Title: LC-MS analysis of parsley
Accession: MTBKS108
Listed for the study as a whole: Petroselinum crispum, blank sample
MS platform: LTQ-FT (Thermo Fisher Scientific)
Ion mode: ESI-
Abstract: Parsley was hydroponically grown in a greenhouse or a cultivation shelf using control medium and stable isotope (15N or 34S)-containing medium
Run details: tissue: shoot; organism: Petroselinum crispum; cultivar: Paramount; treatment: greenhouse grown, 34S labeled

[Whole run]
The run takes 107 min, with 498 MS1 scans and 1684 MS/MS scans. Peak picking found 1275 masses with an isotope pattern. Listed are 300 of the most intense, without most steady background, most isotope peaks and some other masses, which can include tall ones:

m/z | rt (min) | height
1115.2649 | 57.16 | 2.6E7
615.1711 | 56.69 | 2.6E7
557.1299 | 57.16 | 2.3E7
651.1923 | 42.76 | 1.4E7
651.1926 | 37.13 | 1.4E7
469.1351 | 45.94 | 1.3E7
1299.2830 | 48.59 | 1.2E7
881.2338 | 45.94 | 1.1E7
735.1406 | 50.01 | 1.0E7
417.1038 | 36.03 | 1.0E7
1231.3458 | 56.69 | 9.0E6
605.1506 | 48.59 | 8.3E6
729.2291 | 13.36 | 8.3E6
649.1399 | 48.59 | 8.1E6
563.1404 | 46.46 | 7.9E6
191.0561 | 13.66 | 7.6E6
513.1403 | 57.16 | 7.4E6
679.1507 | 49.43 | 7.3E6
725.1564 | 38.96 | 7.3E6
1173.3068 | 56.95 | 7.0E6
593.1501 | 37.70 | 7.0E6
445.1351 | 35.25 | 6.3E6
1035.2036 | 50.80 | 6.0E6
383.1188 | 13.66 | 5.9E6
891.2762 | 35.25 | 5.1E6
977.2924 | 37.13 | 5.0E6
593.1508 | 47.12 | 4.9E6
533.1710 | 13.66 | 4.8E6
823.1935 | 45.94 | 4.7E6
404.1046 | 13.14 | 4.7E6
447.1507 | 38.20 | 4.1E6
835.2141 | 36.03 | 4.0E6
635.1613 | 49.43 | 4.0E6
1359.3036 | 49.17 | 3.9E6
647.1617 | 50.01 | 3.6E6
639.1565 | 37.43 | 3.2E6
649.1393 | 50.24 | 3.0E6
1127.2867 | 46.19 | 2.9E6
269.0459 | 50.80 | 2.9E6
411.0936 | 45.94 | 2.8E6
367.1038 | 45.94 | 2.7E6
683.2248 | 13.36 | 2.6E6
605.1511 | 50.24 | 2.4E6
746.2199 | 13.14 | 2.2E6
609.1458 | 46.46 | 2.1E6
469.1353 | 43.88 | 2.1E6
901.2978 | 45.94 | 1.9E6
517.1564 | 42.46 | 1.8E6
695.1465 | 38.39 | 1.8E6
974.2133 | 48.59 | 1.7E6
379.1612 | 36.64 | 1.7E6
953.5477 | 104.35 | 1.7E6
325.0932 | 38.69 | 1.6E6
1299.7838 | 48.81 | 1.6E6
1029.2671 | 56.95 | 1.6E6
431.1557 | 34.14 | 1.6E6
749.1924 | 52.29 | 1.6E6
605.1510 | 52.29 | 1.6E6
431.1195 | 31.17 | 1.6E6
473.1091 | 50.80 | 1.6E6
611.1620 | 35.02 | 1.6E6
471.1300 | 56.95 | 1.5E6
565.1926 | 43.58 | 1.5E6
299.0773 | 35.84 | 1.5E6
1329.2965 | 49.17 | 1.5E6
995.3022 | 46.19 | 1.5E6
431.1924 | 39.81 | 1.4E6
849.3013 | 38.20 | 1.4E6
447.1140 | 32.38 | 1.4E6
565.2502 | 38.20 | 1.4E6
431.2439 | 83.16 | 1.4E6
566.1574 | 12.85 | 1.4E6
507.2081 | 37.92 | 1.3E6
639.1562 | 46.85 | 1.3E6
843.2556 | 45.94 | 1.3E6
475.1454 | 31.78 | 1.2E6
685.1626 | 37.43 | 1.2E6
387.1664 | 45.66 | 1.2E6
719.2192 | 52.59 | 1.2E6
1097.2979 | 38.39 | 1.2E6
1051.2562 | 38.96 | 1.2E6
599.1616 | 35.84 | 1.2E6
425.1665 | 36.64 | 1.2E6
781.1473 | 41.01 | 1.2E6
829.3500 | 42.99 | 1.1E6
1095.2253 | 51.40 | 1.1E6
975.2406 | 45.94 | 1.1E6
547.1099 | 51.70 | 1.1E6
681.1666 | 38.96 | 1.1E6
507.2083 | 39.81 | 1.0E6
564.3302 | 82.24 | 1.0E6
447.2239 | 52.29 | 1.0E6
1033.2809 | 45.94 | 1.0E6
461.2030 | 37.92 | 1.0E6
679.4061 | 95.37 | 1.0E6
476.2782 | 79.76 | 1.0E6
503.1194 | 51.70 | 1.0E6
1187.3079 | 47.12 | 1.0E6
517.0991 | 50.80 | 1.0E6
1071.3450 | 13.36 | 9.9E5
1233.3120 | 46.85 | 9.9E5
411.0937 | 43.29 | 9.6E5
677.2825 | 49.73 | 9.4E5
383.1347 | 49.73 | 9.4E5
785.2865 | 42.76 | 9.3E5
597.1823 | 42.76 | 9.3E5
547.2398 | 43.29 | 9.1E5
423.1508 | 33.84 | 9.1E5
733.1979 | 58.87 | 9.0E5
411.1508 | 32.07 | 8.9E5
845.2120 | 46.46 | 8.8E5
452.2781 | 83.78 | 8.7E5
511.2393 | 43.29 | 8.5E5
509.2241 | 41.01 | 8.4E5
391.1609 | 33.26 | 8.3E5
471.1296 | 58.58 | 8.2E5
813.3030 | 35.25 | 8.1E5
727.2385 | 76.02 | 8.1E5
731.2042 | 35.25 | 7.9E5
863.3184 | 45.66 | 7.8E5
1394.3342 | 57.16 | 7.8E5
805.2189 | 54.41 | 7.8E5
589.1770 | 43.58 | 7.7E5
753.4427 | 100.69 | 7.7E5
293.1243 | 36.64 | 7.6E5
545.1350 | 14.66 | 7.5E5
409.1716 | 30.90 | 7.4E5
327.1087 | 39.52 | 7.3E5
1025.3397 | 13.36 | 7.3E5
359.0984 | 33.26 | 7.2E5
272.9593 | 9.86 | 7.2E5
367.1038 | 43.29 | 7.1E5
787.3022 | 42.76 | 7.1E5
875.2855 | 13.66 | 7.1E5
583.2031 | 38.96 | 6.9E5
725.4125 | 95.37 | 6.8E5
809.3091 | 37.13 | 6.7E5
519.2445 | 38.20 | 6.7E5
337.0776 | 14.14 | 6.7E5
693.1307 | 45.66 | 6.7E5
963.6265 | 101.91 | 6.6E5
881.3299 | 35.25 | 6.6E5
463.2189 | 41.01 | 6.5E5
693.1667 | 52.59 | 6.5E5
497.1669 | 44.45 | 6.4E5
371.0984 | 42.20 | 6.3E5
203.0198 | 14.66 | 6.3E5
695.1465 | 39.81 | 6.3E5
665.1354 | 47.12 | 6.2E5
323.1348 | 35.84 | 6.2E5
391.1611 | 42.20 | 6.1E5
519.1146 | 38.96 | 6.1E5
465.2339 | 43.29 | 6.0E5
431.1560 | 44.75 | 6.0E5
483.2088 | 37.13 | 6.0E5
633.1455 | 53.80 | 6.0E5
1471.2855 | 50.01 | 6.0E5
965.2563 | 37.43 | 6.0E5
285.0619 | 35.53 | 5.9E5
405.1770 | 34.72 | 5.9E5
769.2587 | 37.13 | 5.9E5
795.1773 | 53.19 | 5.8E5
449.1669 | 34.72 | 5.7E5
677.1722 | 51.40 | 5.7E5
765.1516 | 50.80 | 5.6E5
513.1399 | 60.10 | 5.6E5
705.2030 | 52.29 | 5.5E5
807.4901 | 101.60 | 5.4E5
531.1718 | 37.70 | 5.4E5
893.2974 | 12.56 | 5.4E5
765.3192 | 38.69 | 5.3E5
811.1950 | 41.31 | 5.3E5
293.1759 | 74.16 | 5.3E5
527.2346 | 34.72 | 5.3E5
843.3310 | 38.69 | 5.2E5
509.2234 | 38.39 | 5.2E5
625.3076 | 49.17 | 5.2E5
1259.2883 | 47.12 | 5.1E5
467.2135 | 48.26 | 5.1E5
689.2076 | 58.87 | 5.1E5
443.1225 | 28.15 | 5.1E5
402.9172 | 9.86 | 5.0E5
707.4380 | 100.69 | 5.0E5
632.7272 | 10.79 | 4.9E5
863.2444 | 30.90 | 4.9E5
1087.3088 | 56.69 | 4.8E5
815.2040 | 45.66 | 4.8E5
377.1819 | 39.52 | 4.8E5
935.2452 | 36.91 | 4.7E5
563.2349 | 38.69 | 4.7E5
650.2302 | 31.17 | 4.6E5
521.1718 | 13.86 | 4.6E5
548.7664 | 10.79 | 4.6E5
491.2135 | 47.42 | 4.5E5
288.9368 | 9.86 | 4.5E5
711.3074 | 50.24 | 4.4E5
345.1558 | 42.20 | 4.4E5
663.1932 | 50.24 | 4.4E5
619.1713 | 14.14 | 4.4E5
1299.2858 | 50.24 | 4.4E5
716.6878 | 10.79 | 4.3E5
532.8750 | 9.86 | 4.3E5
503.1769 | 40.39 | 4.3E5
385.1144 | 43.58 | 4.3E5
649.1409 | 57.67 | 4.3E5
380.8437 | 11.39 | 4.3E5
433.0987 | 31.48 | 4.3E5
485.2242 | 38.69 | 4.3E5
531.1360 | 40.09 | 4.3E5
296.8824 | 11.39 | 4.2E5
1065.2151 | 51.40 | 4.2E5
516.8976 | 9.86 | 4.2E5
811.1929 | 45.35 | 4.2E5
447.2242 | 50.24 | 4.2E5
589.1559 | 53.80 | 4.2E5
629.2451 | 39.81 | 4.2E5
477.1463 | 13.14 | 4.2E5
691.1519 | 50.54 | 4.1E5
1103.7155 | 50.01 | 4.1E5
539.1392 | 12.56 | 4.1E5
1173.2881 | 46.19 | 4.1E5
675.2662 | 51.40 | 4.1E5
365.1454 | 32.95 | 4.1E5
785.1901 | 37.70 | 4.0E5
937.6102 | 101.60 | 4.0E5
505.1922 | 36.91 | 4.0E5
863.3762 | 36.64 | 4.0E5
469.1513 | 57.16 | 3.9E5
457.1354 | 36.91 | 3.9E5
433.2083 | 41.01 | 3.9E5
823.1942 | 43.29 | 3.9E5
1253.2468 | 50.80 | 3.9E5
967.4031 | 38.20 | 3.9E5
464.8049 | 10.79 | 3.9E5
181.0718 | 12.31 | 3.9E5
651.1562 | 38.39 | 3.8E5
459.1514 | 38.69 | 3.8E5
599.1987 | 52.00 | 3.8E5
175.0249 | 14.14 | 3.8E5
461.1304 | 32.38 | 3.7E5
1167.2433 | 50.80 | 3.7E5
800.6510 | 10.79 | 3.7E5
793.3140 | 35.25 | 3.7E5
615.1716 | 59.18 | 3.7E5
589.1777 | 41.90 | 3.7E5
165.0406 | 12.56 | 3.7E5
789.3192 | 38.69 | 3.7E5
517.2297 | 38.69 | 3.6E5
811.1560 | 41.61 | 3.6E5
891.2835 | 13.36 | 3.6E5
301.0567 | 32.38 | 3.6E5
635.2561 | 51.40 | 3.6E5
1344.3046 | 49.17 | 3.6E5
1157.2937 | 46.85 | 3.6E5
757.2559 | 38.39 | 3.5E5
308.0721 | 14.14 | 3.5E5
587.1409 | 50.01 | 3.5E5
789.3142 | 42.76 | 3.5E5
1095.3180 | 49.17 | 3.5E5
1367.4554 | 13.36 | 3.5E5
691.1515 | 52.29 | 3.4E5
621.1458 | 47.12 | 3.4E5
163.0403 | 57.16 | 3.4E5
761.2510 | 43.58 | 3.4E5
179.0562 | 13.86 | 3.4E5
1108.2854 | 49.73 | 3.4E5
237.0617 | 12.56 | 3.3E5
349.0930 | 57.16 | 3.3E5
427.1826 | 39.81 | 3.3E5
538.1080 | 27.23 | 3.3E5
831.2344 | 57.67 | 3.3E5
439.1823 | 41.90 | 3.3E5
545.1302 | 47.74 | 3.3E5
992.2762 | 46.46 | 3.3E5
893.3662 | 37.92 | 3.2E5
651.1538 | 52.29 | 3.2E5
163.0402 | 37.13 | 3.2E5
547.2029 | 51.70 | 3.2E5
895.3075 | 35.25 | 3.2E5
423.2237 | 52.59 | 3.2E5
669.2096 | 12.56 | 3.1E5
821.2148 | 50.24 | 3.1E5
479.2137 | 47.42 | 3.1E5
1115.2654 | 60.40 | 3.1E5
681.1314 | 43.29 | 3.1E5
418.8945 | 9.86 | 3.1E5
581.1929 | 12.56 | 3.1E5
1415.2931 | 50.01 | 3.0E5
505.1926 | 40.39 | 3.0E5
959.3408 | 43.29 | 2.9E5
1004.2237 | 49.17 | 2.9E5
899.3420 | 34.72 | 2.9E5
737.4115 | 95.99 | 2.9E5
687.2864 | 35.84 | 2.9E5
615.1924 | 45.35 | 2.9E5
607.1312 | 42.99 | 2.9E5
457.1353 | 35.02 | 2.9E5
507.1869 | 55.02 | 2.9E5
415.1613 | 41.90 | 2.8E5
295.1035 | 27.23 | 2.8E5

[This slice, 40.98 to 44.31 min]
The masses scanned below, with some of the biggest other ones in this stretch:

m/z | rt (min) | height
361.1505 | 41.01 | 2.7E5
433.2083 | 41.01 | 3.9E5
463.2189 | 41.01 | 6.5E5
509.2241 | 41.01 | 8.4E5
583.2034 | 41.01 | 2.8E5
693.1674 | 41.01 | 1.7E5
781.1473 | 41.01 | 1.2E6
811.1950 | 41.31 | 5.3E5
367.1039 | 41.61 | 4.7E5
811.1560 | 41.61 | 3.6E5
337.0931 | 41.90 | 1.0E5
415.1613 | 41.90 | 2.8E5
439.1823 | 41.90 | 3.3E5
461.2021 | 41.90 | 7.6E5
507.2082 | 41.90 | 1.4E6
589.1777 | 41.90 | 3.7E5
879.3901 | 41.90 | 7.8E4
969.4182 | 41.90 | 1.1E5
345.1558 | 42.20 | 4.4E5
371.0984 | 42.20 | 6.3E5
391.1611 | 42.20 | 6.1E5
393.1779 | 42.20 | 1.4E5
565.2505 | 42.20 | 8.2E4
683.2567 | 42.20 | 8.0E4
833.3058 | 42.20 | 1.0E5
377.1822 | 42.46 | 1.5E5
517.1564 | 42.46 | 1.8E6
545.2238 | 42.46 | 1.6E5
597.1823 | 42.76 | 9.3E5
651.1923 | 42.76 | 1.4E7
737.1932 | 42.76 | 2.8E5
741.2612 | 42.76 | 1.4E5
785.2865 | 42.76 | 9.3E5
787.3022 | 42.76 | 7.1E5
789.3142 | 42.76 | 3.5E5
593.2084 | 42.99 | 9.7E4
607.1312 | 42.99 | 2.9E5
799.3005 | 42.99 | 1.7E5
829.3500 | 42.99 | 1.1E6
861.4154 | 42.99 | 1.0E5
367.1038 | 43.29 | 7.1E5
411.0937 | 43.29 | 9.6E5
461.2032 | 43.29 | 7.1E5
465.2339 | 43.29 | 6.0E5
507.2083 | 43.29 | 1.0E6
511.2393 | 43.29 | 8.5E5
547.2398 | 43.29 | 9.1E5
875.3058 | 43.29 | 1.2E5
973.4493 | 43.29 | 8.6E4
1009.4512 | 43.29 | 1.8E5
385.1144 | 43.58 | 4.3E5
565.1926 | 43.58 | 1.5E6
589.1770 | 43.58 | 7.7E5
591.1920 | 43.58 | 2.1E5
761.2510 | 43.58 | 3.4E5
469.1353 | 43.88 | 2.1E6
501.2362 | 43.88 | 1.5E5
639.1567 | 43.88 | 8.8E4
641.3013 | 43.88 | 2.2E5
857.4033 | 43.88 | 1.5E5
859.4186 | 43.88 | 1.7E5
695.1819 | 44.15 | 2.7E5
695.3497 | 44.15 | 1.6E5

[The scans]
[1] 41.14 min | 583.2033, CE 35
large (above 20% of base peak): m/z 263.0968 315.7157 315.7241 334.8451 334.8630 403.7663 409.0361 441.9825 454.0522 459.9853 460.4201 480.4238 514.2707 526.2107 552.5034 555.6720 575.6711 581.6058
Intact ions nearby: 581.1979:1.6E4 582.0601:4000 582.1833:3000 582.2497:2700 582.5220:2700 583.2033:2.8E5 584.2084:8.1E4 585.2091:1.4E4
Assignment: Ion formula probably C27H35O14-. Some main peaks are unassigned, so the spectrum may be mixed.

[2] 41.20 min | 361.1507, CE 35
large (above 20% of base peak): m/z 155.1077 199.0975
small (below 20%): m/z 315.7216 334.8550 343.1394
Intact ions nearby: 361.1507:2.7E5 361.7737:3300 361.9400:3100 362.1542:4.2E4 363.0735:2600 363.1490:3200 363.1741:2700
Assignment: Ion formula probably C16H25O9-. Confidence 0.66.
Fragment ions:
199.0975 = C10H15O4-
155.1077 = C9H15O2-

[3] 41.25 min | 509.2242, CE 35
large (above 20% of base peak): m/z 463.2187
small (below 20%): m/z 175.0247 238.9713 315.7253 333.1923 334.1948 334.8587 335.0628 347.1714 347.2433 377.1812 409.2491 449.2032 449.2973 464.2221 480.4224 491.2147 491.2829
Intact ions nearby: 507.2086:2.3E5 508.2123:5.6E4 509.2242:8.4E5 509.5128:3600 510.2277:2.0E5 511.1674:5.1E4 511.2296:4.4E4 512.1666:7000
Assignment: The ion is C22H37O13-. Confidence 0.99.
Fragment ions:
491.2147 = C22H35O12-
463.2187 = C21H35O11-
449.2032 = C20H33O11-
377.1812 = C17H29O9-
333.1923 = C16H29O7-
175.0247 = C6H7O6-

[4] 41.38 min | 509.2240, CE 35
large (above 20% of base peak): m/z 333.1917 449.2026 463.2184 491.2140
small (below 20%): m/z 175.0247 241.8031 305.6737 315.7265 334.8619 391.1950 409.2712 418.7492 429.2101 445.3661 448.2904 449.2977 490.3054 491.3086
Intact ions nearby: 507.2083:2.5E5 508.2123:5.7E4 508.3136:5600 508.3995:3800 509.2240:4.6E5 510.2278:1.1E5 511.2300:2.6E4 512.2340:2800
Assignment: The ion is C22H37O13-. Confidence 0.95.
Fragment ions:
491.2140 = C22H35O12-
463.2184 = C21H35O11-
449.2026 = C20H33O11-
333.1917 = C16H29O7-
175.0247 = C6H7O6-

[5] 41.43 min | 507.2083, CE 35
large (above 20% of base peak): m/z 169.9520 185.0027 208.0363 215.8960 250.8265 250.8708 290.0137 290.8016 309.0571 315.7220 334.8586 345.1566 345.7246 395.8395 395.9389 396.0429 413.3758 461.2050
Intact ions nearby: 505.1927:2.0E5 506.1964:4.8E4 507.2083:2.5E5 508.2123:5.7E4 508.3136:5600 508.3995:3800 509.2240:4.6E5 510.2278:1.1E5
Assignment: Ion formula probably C22H35O13-. Some main peaks are unassigned, so the spectrum may be mixed.

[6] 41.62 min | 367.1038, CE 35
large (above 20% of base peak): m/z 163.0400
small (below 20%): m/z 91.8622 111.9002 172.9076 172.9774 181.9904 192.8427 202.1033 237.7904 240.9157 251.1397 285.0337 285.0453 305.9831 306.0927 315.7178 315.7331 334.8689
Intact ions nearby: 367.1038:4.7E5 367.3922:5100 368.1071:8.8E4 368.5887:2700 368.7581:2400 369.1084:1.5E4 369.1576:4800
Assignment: Formula candidates: C17H19O9-, score 0.35. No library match.

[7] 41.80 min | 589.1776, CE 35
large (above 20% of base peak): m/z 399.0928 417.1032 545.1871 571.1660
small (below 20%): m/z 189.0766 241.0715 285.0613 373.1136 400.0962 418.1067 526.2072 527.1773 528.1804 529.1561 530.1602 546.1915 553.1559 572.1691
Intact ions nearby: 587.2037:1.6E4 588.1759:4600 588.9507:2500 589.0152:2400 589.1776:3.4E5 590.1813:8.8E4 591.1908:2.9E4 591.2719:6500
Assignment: Ion formula probably C25H33O16-. Confidence 0.62.
Fragment ions:
571.1660 = C25H31O15-
545.1871 = C24H33O14-
529.1561 = C23H29O14-
527.1773 = C24H31O13-
417.1032 = C17H21O12-
399.0928 = C17H19O11-
373.1136 = C16H21O10-
285.0613 = C12H13O8-
241.0715 = C11H13O6-

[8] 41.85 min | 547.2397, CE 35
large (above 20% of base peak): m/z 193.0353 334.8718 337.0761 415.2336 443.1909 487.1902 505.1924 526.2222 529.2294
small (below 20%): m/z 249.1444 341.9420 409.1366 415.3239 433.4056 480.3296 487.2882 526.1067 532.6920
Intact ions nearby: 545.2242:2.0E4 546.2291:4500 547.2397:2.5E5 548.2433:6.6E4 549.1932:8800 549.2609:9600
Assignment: Ion formula probably C25H39O13-. Confidence 0.74.
Fragment ions:
529.2294 = C25H37O12-
505.1924 = C22H33O13-
443.1909 = C21H31O10-
415.2336 = C21H35O8-
409.1366 = C16H25O12-
193.0353 = C6H9O7-

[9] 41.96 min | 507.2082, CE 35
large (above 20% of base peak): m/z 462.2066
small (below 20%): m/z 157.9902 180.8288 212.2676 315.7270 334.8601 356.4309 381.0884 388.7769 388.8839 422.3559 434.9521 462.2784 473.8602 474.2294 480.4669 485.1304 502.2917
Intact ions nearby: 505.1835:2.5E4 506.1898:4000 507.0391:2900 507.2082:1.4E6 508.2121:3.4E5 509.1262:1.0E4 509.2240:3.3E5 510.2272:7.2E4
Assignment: Ion formula probably C22H35O13-. This scan alone may not settle the call.

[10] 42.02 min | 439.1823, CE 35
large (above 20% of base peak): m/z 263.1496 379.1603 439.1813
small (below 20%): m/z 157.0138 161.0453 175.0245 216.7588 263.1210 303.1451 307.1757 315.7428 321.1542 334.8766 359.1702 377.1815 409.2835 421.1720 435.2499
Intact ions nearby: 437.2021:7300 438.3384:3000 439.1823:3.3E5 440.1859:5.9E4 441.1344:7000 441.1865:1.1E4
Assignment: The ion is C18H31O12-. Confidence 1.00.
Fragment ions:
439.1813 = precursor
421.1720 = C18H29O11-
379.1603 = C16H27O10-
377.1815 = C17H29O9-
359.1702 = C17H27O8-
321.1542 = C14H25O8-
307.1757 = C14H27O7-
303.1451 = C14H23O7-
263.1496 = C12H23O6-
175.0245 = C6H7O6-
161.0453 = C6H9O5-
157.0138 = C6H5O5-

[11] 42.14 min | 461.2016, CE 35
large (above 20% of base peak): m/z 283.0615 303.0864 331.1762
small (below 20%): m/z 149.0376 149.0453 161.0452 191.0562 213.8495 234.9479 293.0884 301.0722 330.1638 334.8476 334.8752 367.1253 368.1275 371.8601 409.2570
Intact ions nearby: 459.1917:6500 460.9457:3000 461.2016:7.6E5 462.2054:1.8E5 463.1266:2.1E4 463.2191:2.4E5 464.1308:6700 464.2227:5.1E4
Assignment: Ion formula probably C21H33O11-. Some main peaks are unassigned, so the spectrum may be mixed.

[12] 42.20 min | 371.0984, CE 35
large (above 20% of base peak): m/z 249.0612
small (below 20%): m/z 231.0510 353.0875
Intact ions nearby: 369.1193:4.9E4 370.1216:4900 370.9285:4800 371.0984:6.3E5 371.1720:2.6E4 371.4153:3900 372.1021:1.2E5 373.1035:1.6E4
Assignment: The ion is C16H19O10-. Confidence 0.99.
Fragment ions:
353.0875 = C16H17O9-
249.0612 = C9H13O8-

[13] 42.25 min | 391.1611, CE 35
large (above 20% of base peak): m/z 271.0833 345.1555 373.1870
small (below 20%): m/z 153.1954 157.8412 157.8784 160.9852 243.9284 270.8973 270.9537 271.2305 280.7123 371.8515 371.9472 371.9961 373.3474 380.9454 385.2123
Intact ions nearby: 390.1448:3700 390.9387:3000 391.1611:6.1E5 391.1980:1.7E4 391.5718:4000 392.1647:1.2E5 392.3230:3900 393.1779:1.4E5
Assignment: Ion formula probably C17H27O10-. Confidence 0.55.
Fragment ions:
345.1555 = C16H25O8-
271.0833 = C12H15O7-

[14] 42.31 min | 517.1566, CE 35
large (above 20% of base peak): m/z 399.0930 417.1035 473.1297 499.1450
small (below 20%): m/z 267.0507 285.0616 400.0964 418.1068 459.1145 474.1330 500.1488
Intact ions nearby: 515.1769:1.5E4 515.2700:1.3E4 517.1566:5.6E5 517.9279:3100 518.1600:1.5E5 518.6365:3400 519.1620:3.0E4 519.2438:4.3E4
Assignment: Losses from the precursor: H2O to 499.1450. Formula candidates: C26H31O7P2-, score 0.27. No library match.

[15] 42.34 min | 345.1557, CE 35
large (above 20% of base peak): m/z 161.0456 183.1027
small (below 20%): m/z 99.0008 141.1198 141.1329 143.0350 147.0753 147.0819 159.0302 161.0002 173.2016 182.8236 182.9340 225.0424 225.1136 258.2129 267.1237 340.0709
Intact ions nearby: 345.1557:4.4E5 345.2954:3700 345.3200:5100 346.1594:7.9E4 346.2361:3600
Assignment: Elutes with scan 13, whose fragments include this mass, so it may be a piece broken off in the ion source. Going by this scan only: The ion is C16H25O8-. Confidence 0.99.
Fragment ions:
267.1237 = C14H19O5-
183.1027 = C10H15O3-
161.0456 = C6H9O5-
159.0302 = C6H7O5-
143.0350 = C6H7O4-

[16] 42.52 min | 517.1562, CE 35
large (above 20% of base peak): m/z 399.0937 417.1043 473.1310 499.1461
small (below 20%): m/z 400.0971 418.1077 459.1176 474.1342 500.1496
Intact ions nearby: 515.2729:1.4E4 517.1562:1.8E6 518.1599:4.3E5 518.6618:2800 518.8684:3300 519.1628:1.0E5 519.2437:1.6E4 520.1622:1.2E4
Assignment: C28H18FN8O2- fits the precursor's mass; [M-H]- of C28H19FN8O2. Structure not assigned.
Fragment ions:
499.1461 = C28H16FN8O-

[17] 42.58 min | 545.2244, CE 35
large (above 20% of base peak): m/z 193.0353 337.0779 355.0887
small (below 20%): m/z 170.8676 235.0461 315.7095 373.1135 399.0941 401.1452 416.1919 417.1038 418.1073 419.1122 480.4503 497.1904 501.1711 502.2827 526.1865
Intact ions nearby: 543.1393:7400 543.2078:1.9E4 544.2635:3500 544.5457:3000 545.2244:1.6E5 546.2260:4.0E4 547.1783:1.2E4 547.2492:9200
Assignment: The ion is C25H37O13-. Confidence 0.94.
Possible structures for C25H38O13 [M-H]- (probability):
19% CC1=CC(=O)CC(C)(C)C1C=CC(C)OC1OC(CO)C(O)C(O)C1OC1OC(C(=O)O)C(O)C(O)C1O
4% CC1=CC(=O)CC(C)(C)C1C=CC(C)OC1OC(CO)C(OC2OC(C(=O)O)C(O)C(O)C2O)C(O)C1O
77% something else
Fragment ions:
417.1038 = C17H21O12-
401.1452 = C18H25O10-
399.0941 = C17H19O11-
355.0887 = C12H19O12-
337.0779 = C12H17O11-
235.0461 = C8H11O8-
193.0353 = C6H9O7-

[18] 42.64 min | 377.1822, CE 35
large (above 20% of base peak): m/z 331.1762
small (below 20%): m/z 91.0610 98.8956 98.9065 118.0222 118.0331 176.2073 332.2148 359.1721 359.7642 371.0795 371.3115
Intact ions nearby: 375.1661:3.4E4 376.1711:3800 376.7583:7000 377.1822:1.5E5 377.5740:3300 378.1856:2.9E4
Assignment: Losses from the precursor: CH2O2 to 331.1762. Formula candidates: C17H29O9-, score 0.78; C18H25N4O5-, score 0.22. If C17H29O9-: assigned ions: 359.1721 C17H27O8-, 331.1762 C16H27O7-. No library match.

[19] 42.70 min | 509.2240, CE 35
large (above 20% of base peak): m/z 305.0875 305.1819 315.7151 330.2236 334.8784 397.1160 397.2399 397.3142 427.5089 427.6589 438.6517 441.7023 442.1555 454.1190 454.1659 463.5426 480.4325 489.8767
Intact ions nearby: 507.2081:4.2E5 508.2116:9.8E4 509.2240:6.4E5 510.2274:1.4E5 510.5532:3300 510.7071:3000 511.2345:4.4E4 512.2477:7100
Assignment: Ion formula probably C22H37O13-. Some main peaks are unassigned, so the spectrum may be mixed.

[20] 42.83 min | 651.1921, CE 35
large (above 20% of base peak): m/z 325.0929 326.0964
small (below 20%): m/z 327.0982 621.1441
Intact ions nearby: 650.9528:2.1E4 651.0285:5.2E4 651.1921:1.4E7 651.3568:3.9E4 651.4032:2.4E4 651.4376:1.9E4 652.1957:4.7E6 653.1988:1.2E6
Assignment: The ion is C30H35O16-. Confidence 0.96.
Fragment ions:
325.0929 = C15H17O8-

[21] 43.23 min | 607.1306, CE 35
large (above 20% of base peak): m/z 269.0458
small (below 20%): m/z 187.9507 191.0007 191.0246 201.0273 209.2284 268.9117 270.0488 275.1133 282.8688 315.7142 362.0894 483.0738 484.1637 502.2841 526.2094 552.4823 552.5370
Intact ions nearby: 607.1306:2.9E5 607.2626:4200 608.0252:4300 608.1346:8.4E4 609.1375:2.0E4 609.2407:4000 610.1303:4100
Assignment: C27H27O16-; most likely C27H28O16 as [M-H]-. No structure assigned. Confidence 0.79.
Fragment ions:
269.0458 = C15H9O5-

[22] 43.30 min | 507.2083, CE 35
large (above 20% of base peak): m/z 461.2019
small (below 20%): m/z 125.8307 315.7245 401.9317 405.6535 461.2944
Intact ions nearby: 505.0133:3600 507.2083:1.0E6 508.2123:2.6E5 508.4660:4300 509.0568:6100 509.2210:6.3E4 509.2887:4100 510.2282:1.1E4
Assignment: Ion formula probably C22H35O13-. Confidence 0.82.
Fragment ions:
461.2019 = C21H33O11-

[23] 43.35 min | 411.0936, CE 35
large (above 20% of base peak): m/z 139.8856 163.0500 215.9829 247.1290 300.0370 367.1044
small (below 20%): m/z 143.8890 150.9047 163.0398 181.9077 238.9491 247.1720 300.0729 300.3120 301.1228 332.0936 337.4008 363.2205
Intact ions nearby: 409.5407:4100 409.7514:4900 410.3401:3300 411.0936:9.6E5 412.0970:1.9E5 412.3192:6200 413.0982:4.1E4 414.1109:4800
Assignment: Losses from the precursor: CO2 to 367.1044. No formula scored well. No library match.

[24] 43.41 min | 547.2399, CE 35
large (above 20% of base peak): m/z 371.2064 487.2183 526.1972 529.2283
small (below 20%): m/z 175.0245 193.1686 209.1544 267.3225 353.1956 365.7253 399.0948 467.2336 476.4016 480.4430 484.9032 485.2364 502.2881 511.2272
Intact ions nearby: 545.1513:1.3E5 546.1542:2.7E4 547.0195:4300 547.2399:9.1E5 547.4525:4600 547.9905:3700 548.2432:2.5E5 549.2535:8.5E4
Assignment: The ion is C25H39O13-. Confidence 0.96.
Fragment ions:
529.2283 = C25H37O12-
487.2183 = C23H35O11-
371.2064 = C19H31O7-
353.1956 = C19H29O6-
209.1544 = C13H21O2-
175.0245 = C6H7O6-

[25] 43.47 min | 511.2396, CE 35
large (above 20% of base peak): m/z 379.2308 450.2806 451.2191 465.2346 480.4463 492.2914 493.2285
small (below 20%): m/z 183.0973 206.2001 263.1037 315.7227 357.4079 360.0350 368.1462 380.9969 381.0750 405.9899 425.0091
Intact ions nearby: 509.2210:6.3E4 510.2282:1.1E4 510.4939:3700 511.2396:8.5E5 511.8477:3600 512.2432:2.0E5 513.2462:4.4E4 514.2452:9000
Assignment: The ion is C22H39O13-. Some main peaks are unassigned, so the spectrum may be mixed.

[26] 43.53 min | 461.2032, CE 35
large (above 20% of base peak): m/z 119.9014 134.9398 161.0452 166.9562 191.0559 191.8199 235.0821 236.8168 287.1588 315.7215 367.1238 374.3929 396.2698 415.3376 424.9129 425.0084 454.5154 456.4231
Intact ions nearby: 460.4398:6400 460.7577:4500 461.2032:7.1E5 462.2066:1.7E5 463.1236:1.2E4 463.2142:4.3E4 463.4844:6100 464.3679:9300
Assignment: This mass peaks at the same time as that of scan 22, which has this ion among its fragments, so it may be a piece broken off in the ion source. From this scan alone: Ion formula probably C21H33O11-. Some main peaks are unassigned, so the spectrum may be mixed.

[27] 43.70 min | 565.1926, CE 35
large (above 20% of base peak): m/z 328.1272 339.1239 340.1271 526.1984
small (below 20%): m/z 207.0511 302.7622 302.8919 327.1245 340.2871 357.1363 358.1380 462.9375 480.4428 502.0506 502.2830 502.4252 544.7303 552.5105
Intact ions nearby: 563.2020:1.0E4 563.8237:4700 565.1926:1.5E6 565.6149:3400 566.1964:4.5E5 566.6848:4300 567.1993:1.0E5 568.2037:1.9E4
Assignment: Ion formula probably C27H33O13-. Some main peaks are unassigned, so the spectrum may be mixed.

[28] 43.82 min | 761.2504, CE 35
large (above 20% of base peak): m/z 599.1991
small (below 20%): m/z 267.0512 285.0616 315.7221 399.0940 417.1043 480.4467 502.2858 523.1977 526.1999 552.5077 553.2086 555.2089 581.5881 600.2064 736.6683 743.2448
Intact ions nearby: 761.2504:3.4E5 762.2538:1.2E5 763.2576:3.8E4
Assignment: Ion formula probably C33H45O20-. Confidence 0.72.
Fragment ions:
599.1991 = C27H35O15-
555.2089 = C26H35O13-
417.1043 = C17H21O12-
399.0940 = C17H19O11-

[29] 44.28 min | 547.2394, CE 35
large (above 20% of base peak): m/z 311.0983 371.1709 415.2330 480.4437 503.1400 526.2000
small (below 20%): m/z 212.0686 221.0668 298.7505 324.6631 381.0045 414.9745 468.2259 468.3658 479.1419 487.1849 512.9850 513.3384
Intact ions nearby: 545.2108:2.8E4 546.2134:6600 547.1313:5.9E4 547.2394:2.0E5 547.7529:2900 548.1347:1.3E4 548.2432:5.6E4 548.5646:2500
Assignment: Ion formula probably C25H39O13-. Confidence 0.57.
Fragment ions:
415.2330 = C21H35O8-
371.1709 = C18H27O8-
311.0983 = C11H19O10-
221.0668 = C8H13O7-

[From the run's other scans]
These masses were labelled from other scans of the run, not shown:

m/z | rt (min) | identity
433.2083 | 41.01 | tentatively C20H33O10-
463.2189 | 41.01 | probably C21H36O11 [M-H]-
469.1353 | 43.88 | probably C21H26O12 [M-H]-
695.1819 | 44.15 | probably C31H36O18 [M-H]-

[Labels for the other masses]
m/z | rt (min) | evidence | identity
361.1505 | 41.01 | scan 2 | tentatively C16H25O9-
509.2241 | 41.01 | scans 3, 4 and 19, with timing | probably [M+HCOO]- of the molecule that gives 463.2189 (C21H36O11)
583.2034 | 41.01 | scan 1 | tentatively C27H35O14- (the spectrum may be mixed)
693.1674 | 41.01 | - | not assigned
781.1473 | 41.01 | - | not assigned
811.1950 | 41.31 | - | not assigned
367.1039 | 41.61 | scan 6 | not assigned
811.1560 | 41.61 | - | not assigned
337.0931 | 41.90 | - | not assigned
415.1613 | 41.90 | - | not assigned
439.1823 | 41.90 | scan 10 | C18H31O12-
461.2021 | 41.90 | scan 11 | tentatively C21H33O11- (the spectrum may be mixed)
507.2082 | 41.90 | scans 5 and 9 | tentatively C22H35O13- (the spectrum may be mixed)
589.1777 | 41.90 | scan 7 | tentatively C25H33O16-
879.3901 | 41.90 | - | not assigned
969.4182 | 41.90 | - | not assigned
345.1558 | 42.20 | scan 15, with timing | C16H25O8-, probably an in-source fragment of the molecule that gives 391.1611 (tentatively C17H27O10-)
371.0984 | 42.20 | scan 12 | C16H19O10-
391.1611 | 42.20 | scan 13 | tentatively C17H27O10-
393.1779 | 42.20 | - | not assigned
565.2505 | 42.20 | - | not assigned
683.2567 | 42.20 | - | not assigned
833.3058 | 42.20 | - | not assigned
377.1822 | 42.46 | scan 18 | not assigned
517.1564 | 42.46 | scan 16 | probably C28H19FN8O2 [M-H]-
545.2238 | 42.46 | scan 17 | C25H37O13-
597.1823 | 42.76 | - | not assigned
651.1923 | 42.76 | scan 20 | C30H35O16-
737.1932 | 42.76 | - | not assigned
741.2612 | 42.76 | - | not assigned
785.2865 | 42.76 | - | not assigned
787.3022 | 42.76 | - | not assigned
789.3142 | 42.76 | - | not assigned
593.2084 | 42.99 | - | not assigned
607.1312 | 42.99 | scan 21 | probably C27H28O16 [M-H]-
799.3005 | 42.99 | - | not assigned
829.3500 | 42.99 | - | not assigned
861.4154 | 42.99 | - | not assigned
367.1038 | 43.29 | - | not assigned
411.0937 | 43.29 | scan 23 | not assigned
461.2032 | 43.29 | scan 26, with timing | C21H33O11-, probably an in-source fragment of the molecule that gives 507.2083 (tentatively C22H35O13-)
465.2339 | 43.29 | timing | probably an in-source fragment of the molecule that gives 511.2393 (C22H39O13-)
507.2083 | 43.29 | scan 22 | tentatively C22H35O13-
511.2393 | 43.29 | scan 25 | probably C22H39O13- (the spectrum may be mixed)
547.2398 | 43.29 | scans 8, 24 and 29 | tentatively C25H39O13-
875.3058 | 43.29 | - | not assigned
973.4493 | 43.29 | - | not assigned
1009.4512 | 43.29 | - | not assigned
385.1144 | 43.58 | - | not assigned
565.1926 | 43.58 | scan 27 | tentatively C27H33O13- (the spectrum may be mixed)
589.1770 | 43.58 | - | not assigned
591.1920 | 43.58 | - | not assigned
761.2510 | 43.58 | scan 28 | tentatively C33H45O20-
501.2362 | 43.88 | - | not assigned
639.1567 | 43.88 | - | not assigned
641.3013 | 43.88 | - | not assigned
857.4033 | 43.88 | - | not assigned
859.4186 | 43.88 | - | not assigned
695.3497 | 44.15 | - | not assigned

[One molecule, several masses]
- At 41.01 min, 2 masses probably come from one molecule, C21H36O11: 463.2189 [M-H]- and 509.2241 [M+HCOO]-.